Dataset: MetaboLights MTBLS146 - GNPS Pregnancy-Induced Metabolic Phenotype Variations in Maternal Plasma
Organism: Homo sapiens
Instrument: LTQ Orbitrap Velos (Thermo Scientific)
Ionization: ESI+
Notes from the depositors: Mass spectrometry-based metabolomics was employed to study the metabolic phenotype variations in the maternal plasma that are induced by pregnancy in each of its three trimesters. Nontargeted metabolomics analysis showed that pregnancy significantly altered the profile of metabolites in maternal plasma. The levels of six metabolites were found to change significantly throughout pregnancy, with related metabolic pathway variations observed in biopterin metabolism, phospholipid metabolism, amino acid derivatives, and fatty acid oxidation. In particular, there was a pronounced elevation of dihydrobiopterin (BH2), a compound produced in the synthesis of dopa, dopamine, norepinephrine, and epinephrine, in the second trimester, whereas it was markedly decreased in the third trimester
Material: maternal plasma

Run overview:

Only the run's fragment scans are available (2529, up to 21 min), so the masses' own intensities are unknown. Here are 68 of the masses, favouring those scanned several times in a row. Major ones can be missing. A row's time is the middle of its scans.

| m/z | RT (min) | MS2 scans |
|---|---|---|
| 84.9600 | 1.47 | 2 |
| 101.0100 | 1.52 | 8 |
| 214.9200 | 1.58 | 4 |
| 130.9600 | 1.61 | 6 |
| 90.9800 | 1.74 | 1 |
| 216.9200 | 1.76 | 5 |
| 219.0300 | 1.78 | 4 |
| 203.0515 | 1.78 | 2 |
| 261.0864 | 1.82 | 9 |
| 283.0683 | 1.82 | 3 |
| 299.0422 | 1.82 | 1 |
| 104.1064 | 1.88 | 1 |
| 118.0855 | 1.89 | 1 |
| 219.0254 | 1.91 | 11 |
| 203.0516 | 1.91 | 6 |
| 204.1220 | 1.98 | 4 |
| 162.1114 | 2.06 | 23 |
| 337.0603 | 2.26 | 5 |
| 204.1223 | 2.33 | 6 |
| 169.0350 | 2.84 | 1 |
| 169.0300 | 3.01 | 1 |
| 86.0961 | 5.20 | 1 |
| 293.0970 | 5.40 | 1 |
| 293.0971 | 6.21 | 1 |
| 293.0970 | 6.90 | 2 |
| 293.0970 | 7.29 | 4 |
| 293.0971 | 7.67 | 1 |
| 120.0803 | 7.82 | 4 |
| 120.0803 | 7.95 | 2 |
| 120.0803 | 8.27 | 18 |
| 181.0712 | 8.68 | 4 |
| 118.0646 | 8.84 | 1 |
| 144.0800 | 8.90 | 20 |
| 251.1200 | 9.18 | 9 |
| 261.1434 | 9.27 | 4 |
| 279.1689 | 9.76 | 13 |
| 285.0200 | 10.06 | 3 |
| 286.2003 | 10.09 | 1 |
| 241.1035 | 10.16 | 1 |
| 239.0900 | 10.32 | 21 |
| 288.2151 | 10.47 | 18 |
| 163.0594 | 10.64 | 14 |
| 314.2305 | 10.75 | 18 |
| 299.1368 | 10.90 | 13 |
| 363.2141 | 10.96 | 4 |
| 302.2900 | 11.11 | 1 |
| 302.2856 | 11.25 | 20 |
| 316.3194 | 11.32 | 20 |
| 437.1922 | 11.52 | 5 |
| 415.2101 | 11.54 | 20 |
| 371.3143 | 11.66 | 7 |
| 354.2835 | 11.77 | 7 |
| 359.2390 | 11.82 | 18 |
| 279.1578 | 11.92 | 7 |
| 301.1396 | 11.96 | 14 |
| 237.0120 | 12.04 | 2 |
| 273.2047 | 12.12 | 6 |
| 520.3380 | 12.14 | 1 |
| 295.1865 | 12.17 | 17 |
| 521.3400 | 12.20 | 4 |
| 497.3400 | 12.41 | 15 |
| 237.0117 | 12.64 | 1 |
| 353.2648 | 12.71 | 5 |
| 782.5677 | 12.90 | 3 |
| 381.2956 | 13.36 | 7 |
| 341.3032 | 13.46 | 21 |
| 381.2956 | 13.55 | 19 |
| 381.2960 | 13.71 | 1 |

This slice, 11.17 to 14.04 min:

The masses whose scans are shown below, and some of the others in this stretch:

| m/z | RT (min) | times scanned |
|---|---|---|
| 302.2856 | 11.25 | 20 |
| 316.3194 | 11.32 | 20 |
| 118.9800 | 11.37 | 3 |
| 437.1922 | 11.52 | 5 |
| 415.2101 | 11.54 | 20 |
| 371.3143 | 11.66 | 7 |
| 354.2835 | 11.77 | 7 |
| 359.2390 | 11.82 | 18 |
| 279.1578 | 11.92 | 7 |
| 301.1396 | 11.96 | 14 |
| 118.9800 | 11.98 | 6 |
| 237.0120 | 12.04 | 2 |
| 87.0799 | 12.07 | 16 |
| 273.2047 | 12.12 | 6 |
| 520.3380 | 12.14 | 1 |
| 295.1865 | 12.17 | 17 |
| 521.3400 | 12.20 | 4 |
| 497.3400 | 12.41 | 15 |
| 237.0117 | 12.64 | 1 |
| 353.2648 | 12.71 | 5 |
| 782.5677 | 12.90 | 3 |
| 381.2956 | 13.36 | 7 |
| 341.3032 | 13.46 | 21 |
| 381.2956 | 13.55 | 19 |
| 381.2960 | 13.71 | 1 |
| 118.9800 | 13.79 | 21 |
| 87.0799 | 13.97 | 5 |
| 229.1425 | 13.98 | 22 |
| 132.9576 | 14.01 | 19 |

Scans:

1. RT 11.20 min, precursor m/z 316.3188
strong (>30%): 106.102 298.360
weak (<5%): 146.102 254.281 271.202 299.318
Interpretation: Ion formula probably C19H42NO2+. A better scan would help confirm this. Some main peaks are unassigned, so the spectrum may be mixed.

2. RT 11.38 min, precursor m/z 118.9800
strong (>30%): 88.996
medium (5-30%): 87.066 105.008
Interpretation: Reads as inorganic or metal-containing ion. A better scan would help confirm this.

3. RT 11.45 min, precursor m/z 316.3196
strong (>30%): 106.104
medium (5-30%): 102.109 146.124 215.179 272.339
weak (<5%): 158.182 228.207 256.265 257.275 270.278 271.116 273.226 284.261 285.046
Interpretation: Ion formula probably C19H42NO2+. A better scan would help confirm this. Some main peaks are unassigned, so the spectrum may be mixed.

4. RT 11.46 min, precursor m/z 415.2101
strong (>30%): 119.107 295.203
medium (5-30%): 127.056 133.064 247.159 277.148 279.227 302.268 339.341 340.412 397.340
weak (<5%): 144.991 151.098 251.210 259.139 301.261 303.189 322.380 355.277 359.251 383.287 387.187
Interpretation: Ion formula probably C24H31O6+. A better scan would help confirm this.
Peaks:
295.203 C21H27O+ loss of C3H4O5
133.064 C9H9O+
127.056 C10H7+
119.107 C6H15O2+

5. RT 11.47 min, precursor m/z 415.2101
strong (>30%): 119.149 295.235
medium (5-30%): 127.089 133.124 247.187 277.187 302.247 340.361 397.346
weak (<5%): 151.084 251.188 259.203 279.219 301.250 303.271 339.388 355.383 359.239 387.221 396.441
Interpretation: Ion formula probably C24H31O6+. A better scan would help confirm this. Some main peaks are unassigned, so the spectrum may be mixed.

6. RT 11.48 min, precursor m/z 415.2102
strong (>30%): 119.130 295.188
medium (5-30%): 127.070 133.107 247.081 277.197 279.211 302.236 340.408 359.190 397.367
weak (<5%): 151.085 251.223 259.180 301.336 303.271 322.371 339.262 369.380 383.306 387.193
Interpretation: Ion formula probably C24H31O6+. A better scan would help confirm this. Some main peaks are unassigned, so the spectrum may be mixed.

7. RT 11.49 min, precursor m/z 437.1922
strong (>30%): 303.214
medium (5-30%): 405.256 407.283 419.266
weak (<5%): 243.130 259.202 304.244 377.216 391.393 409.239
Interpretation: Ion formula probably C24H30NaO6+. This ion alone may not settle the call. Some main peaks are unassigned, so the spectrum may be mixed.

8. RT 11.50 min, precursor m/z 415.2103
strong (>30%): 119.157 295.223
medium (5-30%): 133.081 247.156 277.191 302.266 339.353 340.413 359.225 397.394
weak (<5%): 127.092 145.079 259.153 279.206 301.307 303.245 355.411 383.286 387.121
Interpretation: Ion formula probably C24H31O6+. A better scan would help confirm this. Some main peaks are unassigned, so the spectrum may be mixed.

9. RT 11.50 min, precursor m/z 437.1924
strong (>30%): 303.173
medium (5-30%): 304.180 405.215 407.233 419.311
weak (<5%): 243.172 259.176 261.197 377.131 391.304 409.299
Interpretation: Ion formula probably C24H30NaO6+. This ion alone may not settle the call.

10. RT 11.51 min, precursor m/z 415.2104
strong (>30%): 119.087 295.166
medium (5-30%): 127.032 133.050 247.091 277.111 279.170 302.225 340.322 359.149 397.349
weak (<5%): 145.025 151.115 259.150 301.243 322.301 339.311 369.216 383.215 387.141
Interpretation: Ion formula probably C24H31O6+. A better scan would help confirm this. Some main peaks are unassigned, so the spectrum may be mixed.

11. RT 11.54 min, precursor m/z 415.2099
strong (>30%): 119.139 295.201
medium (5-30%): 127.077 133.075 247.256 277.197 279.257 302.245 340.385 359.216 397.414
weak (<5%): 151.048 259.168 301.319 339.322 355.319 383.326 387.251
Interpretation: Ion formula probably C24H31O6+. A better scan would help confirm this. Some main peaks are unassigned, so the spectrum may be mixed.

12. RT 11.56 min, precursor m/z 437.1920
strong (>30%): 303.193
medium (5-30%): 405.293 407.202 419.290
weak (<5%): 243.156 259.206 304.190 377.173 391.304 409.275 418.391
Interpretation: Ion formula probably C24H30NaO6+. This ion alone may not settle the call.

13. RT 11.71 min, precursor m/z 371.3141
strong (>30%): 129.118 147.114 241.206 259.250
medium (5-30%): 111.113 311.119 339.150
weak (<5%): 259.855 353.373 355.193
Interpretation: Ion formula probably C22H43O4+. A better scan would help confirm this. Some main peaks are unassigned, so the spectrum may be mixed.

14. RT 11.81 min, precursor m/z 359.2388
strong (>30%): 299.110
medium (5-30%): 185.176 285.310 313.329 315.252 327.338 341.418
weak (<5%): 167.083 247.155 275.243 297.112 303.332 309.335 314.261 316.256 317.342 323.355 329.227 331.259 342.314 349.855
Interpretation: Reads as siloxane background ion. A better scan would help confirm this.

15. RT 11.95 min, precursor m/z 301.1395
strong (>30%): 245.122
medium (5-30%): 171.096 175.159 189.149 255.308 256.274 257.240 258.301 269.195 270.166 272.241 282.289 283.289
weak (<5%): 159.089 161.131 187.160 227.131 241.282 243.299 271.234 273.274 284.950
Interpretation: Ion formula probably C16H22NaO4+. This ion alone may not settle the call. Some main peaks are unassigned, so the spectrum may be mixed.

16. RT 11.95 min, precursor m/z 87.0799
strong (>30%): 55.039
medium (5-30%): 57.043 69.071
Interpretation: Ion formula probably C5H11O+. A better scan would help confirm this. Some main peaks are unassigned, so the spectrum may be mixed.

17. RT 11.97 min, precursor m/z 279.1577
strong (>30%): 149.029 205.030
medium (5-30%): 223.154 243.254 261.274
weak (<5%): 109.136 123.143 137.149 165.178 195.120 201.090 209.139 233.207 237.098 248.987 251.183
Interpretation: Ion formula C16H23O4+; adduct and structure open. A better scan would help confirm this. Some main peaks are unassigned, so the spectrum may be mixed.

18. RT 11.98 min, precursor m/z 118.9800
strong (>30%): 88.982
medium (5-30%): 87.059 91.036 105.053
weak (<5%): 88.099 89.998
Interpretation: Reads as inorganic or metal-containing ion. A better scan would help confirm this.

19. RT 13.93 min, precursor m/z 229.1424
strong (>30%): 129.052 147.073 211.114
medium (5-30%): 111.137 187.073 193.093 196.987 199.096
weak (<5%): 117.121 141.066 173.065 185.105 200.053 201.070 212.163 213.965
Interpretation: Ion formula probably C12H21O4+. A better scan would help confirm this. Some main peaks are unassigned, so the spectrum may be mixed.

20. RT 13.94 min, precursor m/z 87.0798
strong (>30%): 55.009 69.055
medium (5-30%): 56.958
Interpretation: Ion formula probably C5H11O+. A better scan would help confirm this. Some main peaks are unassigned, so the spectrum may be mixed.

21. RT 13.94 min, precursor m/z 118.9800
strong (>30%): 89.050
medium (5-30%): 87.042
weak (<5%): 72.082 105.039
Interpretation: Reads as inorganic or metal-containing ion. A better scan would help confirm this.

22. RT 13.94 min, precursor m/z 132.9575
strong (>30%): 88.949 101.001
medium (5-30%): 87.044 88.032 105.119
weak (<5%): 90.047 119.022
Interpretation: Reads as inorganic or metal-containing ion. A better scan would help confirm this.

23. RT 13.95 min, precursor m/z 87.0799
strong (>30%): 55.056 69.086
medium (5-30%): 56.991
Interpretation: Likely formula C5H10O ([M+H]+, ion C5H11O+). A better scan would help confirm this.
Peaks:
55.056 C4H7+ loss of CH4O
Ranked candidates for C5H10O [M+H]+:
Isovaleraldehyde, CC(C)CC=O 26%
2-methylbutanal, CCC(C)C=O 5%
3-Pentanone, CCC(=O)CC 4%
not listed 65%

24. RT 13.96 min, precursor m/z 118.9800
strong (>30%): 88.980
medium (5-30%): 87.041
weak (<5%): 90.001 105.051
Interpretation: Reads as inorganic or metal-containing ion. A better scan would help confirm this.

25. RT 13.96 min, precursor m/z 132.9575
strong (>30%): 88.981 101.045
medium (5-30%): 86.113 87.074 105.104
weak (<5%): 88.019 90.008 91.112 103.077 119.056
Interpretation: Reads as inorganic or metal-containing ion. A better scan would help confirm this.

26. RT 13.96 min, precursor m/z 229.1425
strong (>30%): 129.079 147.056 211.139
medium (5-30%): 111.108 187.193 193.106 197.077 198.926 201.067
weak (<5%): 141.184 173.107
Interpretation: Ion formula probably C12H21O4+. A better scan would help confirm this. Some main peaks are unassigned, so the spectrum may be mixed.

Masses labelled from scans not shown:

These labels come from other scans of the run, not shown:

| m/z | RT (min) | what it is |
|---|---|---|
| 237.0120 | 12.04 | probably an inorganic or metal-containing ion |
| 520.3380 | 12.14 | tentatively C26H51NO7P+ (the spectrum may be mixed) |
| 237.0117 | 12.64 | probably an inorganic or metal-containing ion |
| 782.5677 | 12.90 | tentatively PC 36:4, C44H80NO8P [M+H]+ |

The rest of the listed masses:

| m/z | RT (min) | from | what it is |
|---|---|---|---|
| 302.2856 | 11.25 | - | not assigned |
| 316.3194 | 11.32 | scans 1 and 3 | tentatively C19H42NO2+ (the spectrum may be mixed) |
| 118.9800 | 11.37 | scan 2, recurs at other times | probably an inorganic or metal-containing ion (perhaps background, or a peak's tail) |
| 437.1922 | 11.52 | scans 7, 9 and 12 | tentatively C24H30NaO6+ (the spectrum may be mixed) |
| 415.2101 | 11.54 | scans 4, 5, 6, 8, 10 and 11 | tentatively C24H31O6+ |
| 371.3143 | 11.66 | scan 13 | tentatively C22H43O4+ (the spectrum may be mixed) |
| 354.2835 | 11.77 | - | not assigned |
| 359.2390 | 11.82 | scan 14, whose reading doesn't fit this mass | not assigned |
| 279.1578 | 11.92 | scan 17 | probably C16H23O4+ (the spectrum may be mixed) |
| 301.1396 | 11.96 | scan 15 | tentatively C16H22NaO4+ (the spectrum may be mixed) |
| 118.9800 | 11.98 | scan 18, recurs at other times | probably an inorganic or metal-containing ion (perhaps background, or a peak's tail) |
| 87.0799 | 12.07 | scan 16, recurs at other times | tentatively C5H11O+ (the spectrum may be mixed) (perhaps background, or a peak's tail) |
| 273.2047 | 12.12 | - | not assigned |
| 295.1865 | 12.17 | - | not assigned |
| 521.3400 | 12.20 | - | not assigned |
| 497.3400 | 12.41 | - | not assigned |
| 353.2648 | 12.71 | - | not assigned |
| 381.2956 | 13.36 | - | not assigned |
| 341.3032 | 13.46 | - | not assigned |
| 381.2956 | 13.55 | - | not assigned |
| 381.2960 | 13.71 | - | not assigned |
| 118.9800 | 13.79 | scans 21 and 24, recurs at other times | probably an inorganic or metal-containing ion (perhaps background, or a peak's tail) |
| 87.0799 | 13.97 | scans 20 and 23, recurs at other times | probably C5H10O [M+H]+ (perhaps background, or a peak's tail) |
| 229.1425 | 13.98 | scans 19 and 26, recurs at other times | tentatively C12H21O4+ (the spectrum may be mixed) (perhaps background, or a peak's tail) |
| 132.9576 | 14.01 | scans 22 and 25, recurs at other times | probably an inorganic or metal-containing ion (perhaps background, or a peak's tail) |